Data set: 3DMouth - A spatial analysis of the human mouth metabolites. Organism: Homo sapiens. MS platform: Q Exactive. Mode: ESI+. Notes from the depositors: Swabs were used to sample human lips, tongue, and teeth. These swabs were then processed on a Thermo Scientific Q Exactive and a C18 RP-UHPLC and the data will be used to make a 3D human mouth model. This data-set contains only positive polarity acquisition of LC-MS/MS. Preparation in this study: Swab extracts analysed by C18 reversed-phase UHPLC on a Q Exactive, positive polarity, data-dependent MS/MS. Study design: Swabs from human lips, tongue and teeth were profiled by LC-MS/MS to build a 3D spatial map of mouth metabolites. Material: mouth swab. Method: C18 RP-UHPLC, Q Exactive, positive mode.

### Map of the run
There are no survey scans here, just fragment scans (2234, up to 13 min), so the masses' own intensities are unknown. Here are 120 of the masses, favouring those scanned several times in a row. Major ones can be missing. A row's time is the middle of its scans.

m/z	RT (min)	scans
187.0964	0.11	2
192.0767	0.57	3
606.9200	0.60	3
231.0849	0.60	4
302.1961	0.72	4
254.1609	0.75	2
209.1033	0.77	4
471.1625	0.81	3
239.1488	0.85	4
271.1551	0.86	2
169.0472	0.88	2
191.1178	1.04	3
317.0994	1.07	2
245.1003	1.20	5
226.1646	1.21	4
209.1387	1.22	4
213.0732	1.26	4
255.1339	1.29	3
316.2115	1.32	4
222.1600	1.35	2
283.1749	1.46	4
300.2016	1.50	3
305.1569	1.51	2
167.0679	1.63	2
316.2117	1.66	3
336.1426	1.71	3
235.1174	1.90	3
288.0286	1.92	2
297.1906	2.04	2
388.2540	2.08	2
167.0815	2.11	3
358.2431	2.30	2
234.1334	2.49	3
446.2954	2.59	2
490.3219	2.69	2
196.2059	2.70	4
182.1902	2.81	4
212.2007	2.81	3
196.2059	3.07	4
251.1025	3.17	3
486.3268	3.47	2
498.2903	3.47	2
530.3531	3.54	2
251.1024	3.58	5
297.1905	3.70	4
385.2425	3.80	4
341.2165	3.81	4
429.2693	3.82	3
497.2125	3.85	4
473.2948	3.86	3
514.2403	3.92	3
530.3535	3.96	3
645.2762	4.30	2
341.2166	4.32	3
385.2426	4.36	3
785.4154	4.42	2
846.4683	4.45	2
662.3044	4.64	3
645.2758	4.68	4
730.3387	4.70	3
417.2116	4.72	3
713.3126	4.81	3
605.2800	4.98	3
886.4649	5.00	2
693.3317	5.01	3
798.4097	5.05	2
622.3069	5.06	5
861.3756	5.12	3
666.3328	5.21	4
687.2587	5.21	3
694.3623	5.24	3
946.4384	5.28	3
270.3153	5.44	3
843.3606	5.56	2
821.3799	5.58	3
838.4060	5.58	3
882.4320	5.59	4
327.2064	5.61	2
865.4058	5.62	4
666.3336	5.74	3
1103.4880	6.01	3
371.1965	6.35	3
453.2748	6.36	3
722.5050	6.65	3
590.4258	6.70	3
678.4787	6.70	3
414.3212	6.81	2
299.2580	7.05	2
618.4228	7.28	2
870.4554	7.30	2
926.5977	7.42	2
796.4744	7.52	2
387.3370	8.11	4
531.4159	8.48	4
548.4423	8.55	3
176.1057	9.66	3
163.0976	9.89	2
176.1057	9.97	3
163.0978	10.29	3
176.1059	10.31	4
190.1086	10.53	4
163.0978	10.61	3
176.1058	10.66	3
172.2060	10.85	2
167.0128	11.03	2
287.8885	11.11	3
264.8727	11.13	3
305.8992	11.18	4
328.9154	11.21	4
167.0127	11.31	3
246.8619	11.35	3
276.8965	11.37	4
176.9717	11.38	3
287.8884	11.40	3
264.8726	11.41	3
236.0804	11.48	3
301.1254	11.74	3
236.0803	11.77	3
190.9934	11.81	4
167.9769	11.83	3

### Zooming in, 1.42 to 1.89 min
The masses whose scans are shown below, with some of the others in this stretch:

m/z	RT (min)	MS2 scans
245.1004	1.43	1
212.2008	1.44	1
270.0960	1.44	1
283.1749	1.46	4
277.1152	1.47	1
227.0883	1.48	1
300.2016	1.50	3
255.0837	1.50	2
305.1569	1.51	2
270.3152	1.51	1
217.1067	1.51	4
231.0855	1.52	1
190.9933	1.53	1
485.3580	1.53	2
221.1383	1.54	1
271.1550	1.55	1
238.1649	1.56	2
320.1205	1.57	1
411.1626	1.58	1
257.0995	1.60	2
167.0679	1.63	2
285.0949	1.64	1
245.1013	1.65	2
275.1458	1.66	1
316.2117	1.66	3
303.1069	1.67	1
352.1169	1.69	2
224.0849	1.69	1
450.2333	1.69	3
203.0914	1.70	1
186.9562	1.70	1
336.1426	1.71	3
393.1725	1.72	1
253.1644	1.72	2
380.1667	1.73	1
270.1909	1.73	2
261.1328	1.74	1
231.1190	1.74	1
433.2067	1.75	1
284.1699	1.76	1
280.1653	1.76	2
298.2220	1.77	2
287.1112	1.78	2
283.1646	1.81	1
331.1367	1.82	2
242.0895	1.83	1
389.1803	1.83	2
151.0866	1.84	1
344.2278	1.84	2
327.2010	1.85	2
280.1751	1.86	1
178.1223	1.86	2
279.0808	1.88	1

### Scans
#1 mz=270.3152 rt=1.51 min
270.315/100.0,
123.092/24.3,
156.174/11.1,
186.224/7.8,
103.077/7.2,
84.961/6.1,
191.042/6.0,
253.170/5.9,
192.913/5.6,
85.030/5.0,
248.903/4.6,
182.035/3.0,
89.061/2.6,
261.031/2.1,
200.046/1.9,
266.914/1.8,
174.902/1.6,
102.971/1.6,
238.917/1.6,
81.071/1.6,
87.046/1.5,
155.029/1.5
Best ion formula, uncertain: C18H40N+.

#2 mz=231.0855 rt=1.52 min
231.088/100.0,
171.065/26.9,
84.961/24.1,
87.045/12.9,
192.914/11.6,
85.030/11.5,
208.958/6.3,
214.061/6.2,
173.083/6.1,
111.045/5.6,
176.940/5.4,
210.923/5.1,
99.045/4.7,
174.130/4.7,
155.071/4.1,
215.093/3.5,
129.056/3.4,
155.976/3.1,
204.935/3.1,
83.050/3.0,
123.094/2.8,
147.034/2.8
Best ion formula, uncertain: C10H15O6+. The call may need more than this one scan.

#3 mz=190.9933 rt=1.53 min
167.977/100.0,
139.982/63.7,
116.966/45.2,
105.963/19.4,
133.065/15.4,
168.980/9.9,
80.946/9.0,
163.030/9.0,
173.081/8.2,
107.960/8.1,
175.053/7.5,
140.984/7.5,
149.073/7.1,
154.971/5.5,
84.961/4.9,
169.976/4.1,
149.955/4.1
Likely inorganic or metal-containing ion.

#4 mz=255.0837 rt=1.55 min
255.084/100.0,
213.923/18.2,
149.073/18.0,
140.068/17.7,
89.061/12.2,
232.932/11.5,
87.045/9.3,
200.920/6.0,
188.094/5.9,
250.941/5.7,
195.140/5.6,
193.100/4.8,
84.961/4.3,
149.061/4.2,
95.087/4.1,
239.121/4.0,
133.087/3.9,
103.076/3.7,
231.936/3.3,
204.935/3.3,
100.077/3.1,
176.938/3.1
Best ion formula, uncertain: C10H16NaO6+. Another ion of the same compound would help confirm this.

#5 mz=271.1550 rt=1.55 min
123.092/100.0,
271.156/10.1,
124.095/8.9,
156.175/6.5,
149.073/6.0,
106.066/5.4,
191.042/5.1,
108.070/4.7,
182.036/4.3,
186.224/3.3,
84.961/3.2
Best ion formula, uncertain: C15H19N4O+.
Ranked candidates for C15H18N4O [M+H]+: 1,3-bis(5-amino-2-methylphenyl)urea, Cc1ccc(N)cc1NC(=O)Nc1cc(N)ccc1C, p=0.16; 1,3-bis(3-amino-4-methylphenyl)urea, Cc1ccc(NC(=O)Nc2ccc(C)c(N)c2)cc1N, p=0.06; other, p=0.78
Fragment ions: 106.066 C7H8N+ loss of C8H11N3O; 123.092 C7H11N2+ loss of C8H8N2O; 271.156 precursor

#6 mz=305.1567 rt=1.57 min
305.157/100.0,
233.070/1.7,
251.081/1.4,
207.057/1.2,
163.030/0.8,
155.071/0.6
Best ion formula, uncertain: C12H26NaO7+. This scan alone may not settle the call.

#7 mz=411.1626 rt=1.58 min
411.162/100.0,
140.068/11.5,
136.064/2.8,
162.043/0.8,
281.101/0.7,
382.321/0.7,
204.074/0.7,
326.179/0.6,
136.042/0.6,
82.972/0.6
The ion is C18H28NaO9+. Another ion of the same compound would help confirm this.

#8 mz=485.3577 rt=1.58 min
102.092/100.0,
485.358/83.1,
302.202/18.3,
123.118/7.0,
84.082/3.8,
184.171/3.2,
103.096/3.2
Likely CC1(C)CC(OC(=O)CCC(=O)OC2CC(C)(C)N(CCO)C(C)(C)C2)CC(C)(C)N1CCO (C26H48N2O6, [M+H]+). Likely class: Piperidines.
Ranked candidates for C26H48N2O6 [M+H]+: CC1(C)CC(OC(=O)CCC(=O)OC2CC(C)(C)N(CCO)C(C)(C)C2)CC(C)(C)N1CCO, p=0.72; CCON1C(C)(C)CC(OC(=O)CCC(=O)OC2CC(C)(C)N(OCC)C(C)(C)C2)CC1(C)C, p=0.04; other, p=0.24
Fragment ions: 102.092 C5H12NO+; 123.118 C9H15+; 485.358 precursor

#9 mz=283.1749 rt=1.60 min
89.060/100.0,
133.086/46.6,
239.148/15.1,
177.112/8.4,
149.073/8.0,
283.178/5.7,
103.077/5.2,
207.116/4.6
Neutral formula C12H26O7 ([M+H]+); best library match Hexaethylene glycol, SMILES OCCOCCOCCOCCOCCOCCO. No standard was run, so an isomer is possible.
Fragment ions: 89.060 C4H9O2+ (*CCOCCO); 177.112 C8H17O4+ (*CCOCCOCCOCCO); 239.148 C10H23O6+ loss of C2H4O; 283.178 precursor

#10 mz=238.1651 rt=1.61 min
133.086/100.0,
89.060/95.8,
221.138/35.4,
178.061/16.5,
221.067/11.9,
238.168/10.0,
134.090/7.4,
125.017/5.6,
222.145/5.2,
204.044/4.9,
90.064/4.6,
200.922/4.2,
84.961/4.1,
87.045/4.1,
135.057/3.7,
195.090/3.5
[M+NH4]+ of C10H20O5; best candidate, uncertain: 15-Crown-5, C1COCCOCCOCCOCCO1. Likely class: Organooxygen compounds.
Ranked candidates: 15-Crown-5, C1COCCOCCOCCOCCO1 as [M+NH4]+, p=0.59; 2-[2-[2-[2-(2-aminoethoxy)ethoxy]ethoxy]ethoxy]ethanol, NCCOCCOCCOCCOCCO as [M+H]+, p=0.05; other, p=0.36
Fragment ions: 87.045 C4H7O2+; 89.060 C4H9O2+ loss of C6H15NO3; 221.138 C10H21O5+ loss of NH3; 238.168 precursor

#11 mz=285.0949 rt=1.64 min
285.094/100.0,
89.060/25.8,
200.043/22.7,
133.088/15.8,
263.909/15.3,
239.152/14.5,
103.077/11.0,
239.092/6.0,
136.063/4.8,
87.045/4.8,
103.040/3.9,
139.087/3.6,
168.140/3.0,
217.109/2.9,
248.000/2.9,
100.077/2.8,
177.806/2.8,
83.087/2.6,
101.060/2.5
Best ion formula, uncertain: C11H18NaO7+. Another ion of the same compound would help confirm this.

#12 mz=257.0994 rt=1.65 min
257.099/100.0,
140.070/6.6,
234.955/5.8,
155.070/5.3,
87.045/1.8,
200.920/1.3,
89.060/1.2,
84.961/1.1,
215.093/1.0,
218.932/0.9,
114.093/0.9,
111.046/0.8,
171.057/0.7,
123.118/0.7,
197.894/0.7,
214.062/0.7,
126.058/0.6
The ion is C10H18NaO6+. Another ion of the same compound would help confirm this.

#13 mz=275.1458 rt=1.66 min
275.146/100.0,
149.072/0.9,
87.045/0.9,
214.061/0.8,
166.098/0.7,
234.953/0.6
The ion is C11H24NaO6+. Another ion of the same compound would help confirm this.

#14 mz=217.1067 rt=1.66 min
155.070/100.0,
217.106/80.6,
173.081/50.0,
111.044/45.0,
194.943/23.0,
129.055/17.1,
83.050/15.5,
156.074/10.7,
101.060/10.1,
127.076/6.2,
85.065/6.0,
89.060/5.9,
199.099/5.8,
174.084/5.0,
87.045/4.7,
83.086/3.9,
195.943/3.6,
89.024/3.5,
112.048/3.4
[M+H]+ of C10H16O5; best candidate, uncertain: Lactone G (AA-DEG), O=C1CCCCC(=O)OCCOCCO1.
Ranked candidates for C10H16O5 [M+H]+: Lactone G (AA-DEG), O=C1CCCCC(=O)OCCOCCO1, p=0.63; other, p=0.37
Fragment ions: 83.050 C5H7O+ loss of C5H10O4; 85.065 C5H9O+ loss of C5H8O4; 87.045 C4H7O2+ loss of C6H10O3; 89.060 C4H9O2+ loss of C6H8O3; 101.060 C5H9O2+ loss of C5H8O3; 111.044 C6H7O2+ loss of C4H10O3; 127.076 C7H11O2+ loss of C3H6O3; 129.055 C6H9O3+ loss of C4H8O2; 217.106 precursor

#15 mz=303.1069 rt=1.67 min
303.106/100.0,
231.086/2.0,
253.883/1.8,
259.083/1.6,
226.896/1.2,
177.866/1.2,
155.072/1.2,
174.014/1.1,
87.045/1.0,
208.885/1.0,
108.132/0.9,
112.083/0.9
Best ion formula, uncertain: C11H20NaO8+. This scan alone may not settle the call.

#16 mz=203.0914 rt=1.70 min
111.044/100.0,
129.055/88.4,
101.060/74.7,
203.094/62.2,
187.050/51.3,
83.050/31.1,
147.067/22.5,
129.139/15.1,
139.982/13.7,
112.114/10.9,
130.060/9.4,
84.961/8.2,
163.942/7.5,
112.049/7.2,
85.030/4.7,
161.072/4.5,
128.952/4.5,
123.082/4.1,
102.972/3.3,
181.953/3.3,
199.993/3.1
By mass alone: 83.050 C5H7O+.

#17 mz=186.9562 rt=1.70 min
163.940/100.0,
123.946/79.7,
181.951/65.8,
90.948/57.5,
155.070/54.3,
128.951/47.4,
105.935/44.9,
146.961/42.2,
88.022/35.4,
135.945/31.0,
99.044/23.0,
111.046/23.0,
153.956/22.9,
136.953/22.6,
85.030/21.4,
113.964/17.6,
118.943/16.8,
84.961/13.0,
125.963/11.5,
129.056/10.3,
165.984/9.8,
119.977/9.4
Likely inorganic or metal-containing ion.

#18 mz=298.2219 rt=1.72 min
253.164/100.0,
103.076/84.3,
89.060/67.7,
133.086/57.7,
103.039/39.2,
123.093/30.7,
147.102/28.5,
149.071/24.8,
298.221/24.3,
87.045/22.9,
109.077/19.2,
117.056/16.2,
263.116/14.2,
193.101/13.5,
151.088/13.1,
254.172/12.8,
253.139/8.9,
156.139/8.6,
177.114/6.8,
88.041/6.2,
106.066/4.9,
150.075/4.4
Best ion formula, uncertain: C13H32NO6+.
Fragment ions: 89.060 C4H9O2+; 103.039 C4H7O3+; 103.076 C5H11O2+; 147.102 C7H15O3+; 156.139 C9H18NO+; 253.164 C11H25O6+ loss of C2H7N; 298.221 precursor

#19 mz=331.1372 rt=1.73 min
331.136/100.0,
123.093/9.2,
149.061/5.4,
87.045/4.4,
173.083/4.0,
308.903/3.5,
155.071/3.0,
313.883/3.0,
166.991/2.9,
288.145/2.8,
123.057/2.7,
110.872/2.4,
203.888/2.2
Best ion formula, uncertain: C13H24NaO8+. Another ion of the same compound would help confirm this.

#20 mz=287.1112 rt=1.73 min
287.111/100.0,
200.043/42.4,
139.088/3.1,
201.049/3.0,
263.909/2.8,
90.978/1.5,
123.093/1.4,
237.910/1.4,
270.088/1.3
Likely formula C12H16N4O3 ([M+Na]+, ion C12H16N4NaO3+). Another ion of the same compound would help confirm this.
Fragment ions: 200.043 C8H7N3NaO2+ loss of C4H9NO; 287.111 precursor

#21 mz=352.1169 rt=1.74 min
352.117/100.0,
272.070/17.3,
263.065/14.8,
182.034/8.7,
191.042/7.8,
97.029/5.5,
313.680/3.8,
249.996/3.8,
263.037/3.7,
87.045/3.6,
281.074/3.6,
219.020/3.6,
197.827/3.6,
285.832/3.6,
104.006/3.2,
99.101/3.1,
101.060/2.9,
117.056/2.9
By mass alone: 101.060 C5H9O2+, 97.029 C5H5O2+, 87.045 C4H7O2+.

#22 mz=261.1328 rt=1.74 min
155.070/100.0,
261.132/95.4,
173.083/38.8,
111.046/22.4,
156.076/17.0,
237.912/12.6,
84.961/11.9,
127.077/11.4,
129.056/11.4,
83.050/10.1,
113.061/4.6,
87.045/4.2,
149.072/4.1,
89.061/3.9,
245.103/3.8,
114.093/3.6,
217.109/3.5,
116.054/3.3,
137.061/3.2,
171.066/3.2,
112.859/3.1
Probably not a sample metabolite as such: magnesium adduct ion, MgC12H19N3O2+.

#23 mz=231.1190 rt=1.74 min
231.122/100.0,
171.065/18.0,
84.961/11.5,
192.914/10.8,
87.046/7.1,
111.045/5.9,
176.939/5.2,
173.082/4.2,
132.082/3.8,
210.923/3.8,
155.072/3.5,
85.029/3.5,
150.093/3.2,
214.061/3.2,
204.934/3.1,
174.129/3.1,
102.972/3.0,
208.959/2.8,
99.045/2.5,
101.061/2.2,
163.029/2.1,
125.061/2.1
Best ion formula, uncertain: C9H20NaO5+. Another ion of the same compound would help confirm this.

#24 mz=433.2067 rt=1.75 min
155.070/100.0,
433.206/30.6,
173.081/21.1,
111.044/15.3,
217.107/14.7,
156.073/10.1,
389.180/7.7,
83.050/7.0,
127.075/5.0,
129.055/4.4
[M+H]+ of C20H32O10; best candidate, uncertain: 1,4,7,14,17,20-hexaoxacyclohexacosane-8,13,21,26-tetrone, O=C1CCCCC(=O)OCCOCCOC(=O)CCCCC(=O)OCCOCCO1.
Ranked candidates for C20H32O10 [M+H]+: 1,4,7,14,17,20-hexaoxacyclohexacosane-8,13,21,26-tetrone, O=C1CCCCC(=O)OCCOCCOC(=O)CCCCC(=O)OCCOCCO1, p=0.67; other, p=0.33
Fragment ions: 83.050 C5H7O+; 111.044 C6H7O2+; 127.075 C7H11O2+; 129.055 C6H9O3+; 217.107 C10H17O5+; 389.180 C18H29O9+ loss of C2H4O; 433.206 precursor

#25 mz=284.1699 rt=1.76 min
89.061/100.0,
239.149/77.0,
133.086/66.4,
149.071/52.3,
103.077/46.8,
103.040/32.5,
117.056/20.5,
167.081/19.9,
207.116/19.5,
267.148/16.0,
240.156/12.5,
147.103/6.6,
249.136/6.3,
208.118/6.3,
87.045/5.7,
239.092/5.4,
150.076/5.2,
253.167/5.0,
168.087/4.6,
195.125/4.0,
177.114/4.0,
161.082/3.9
The ion is C11H26NO7+. This scan alone may not settle the call.

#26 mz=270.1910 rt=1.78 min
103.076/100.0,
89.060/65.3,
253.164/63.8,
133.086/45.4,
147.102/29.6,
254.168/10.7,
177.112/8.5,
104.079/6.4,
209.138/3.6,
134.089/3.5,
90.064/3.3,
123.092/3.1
Best structure, with high confidence: 2,5,8,11,14-Pentaoxahexadecan-16-ol, COCCOCCOCCOCCOCCO (C11H24O6, [M+NH4]+). Likely class: Organooxygen compounds.
Ranked candidates for C11H24O6 [M+NH4]+: 2,5,8,11,14-Pentaoxahexadecan-16-ol, COCCOCCOCCOCCOCCO, p=0.95; other, p=0.05
Fragment ions: 89.060 C4H9O2+; 103.076 C5H11O2+ (*CCOCCOC); 147.102 C7H15O3+ (*CCOCCOCCOC); 177.112 C8H17O4+; 253.164 C11H25O6+ loss of NH3

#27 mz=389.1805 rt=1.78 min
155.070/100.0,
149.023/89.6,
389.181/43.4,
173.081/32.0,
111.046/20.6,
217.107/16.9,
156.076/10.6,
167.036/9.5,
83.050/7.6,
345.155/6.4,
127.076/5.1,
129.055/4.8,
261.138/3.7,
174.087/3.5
[M+H]+ of C18H28O9; best candidate, uncertain: 1,4,7,14,17-pentaoxacyclotricosane-8,13,18,23-tetrone, O=C1CCCCC(=O)OCCOC(=O)CCCCC(=O)OCCOCCO1.
Ranked candidates for C18H28O9 [M+H]+: 1,4,7,14,17-pentaoxacyclotricosane-8,13,18,23-tetrone, O=C1CCCCC(=O)OCCOC(=O)CCCCC(=O)OCCOCCO1, p=0.65; other, p=0.35
Fragment ions: 83.050 C5H7O+; 127.076 C7H11O2+; 129.055 C6H9O3+; 149.023 C8H5O3+; 217.107 C10H17O5+ loss of C8H12O4; 345.155 C16H25O8+ loss of C2H4O; 389.181 precursor

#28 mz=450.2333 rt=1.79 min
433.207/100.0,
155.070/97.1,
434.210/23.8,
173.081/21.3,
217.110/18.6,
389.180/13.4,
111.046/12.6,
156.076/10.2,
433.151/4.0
Likely 1,4,7,14,17,20-hexaoxacyclohexacosane-8,13,21,26-tetrone, O=C1CCCCC(=O)OCCOCCOC(=O)CCCCC(=O)OCCOCCO1 (C20H32O10, [M+NH4]+). Likely class: Carboxylic acids and derivatives.
Ranked candidates for C20H32O10 [M+NH4]+: 1,4,7,14,17,20-hexaoxacyclohexacosane-8,13,21,26-tetrone, O=C1CCCCC(=O)OCCOCCOC(=O)CCCCC(=O)OCCOCCO1, p=0.74; other, p=0.26
Fragment ions: 217.110 C13H15NO2+•; 389.180 C18H29O9+ loss of C2H7NO; 433.207 C20H33O10+ loss of NH3

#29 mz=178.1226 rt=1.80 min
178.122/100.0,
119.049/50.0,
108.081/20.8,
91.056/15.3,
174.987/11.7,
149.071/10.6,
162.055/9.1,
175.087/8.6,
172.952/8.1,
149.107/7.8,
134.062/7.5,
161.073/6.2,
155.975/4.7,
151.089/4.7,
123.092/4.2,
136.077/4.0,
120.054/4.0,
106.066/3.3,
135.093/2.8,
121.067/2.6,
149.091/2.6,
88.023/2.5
The ion is C11H16NO+.

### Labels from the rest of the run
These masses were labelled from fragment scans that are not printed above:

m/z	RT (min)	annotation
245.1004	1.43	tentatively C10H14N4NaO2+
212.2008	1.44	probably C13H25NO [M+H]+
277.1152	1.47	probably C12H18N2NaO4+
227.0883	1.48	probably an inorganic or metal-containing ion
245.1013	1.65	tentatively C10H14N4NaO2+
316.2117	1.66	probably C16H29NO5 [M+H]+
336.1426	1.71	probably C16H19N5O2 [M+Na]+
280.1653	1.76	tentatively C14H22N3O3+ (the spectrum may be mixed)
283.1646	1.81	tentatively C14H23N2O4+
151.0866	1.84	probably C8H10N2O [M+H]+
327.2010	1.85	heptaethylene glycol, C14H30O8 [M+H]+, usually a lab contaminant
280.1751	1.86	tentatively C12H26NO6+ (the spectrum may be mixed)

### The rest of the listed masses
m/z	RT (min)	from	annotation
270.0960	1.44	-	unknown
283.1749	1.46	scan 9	putatively Hexaethylene glycol, C12H26O7 [M+H]+, usually a lab contaminant
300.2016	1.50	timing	probably [M+NH4]+ of the molecule that gives 283.1749 (putatively Hexaethylene glycol), usually a lab contaminant
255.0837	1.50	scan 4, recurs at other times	tentatively C10H16NaO6+ (perhaps background, or a peak's tail)
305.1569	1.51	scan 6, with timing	probably [M+Na]+ of the molecule that gives 283.1749 (putatively Hexaethylene glycol), usually a lab contaminant
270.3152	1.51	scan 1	tentatively C18H40N+
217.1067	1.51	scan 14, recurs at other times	tentatively Lactone G (AA-DEG), C10H16O5 [M+H]+, usually a lab contaminant (perhaps background, or a peak's tail)
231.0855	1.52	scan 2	tentatively C10H15O6+
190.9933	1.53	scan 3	probably an inorganic or metal-containing ion
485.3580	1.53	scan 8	likely CC1(C)CC(OC(=O)CCC(=O)OC2CC(C)(C)N(CCO)C(C)(C)C2)CC(C)(C)N1CCO, C26H48N2O6 [M+H]+, usually a lab contaminant
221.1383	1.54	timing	probably [M+H]+ of the molecule that gives 238.1649 (tentatively 15-Crown-5), usually a lab contaminant
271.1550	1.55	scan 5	tentatively C15H19N4O+
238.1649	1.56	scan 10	tentatively 15-Crown-5, C10H20O5 [M+NH4]+, usually a lab contaminant
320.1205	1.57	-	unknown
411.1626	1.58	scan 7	probably C18H28NaO9+
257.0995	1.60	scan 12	probably C10H18NaO6+
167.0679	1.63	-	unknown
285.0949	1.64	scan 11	tentatively C11H18NaO7+
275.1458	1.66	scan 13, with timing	probably [M+Na]+ of the molecule that gives 270.1909 (2,5,8,11,14-Pentaoxahexadecan-16-ol), usually a lab contaminant
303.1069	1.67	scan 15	tentatively C11H20NaO8+
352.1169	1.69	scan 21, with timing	probably [M+K]+ of the molecule that gives 336.1426 (C16H19N5O2)
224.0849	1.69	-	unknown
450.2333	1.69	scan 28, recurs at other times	likely 1,4,7,14,17,20-hexaoxacyclohexacosane-8,13,21,26-tetrone, C20H32O10 [M+NH4]+, usually a lab contaminant (perhaps background, or a peak's tail)
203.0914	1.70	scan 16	unknown
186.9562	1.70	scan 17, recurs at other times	probably an inorganic or metal-containing ion (perhaps background, or a peak's tail)
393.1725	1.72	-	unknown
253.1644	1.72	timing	probably [M+H]+ of the molecule that gives 270.1909 (2,5,8,11,14-Pentaoxahexadecan-16-ol), usually a lab contaminant
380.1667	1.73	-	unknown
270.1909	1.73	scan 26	2,5,8,11,14-Pentaoxahexadecan-16-ol, C11H24O6 [M+NH4]+, usually a lab contaminant
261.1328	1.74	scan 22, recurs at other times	probably a magnesium adduct ion (perhaps background, or a peak's tail)
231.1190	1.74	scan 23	tentatively C9H20NaO5+
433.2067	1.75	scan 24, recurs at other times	tentatively 1,4,7,14,17,20-hexaoxacyclohexacosane-8,13,21,26-tetrone, C20H32O10 [M+H]+, usually a lab contaminant (perhaps background, or a peak's tail)
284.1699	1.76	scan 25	probably C11H26NO7+
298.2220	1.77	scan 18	tentatively C13H32NO6+, in a PEG-type series, so probably a contaminant
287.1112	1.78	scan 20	probably C12H16N4O3 [M+Na]+
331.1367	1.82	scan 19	tentatively C13H24NaO8+
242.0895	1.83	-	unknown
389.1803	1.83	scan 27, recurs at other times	tentatively 1,4,7,14,17-pentaoxacyclotricosane-8,13,18,23-tetrone, C18H28O9 [M+H]+, usually a lab contaminant (perhaps background, or a peak's tail)
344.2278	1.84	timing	probably [M+NH4]+ of the molecule that gives 327.2010 (heptaethylene glycol), usually a lab contaminant
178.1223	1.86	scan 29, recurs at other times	probably C11H16NO+ (perhaps background, or a peak's tail)
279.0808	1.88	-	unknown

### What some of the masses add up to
- At 1.46 min, 3 masses probably come from one molecule, putatively Hexaethylene glycol (C12H26O7), usually a lab contaminant: 283.1749 [M+H]+, 305.1569 [M+Na]+ and 300.2016 [M+NH4]+.
- At 1.56 min, 2 masses probably come from one molecule, tentatively 15-Crown-5 (C10H20O5), usually a lab contaminant: 238.1649 [M+NH4]+ and 221.1383 [M+H]+.
- At 1.71 min, 2 masses probably come from one molecule, C16H19N5O2: 336.1426 [M+Na]+ and 352.1169 [M+K]+.
- At 1.73 min, 3 masses probably come from one molecule, 2,5,8,11,14-Pentaoxahexadecan-16-ol (C11H24O6), usually a lab contaminant: 270.1909 [M+NH4]+, 253.1644 [M+H]+ and 275.1458 [M+Na]+.
- At 1.85 min, 2 masses probably come from one molecule, heptaethylene glycol (C14H30O8), usually a lab contaminant: 327.2010 [M+H]+ and 344.2278 [M+NH4]+.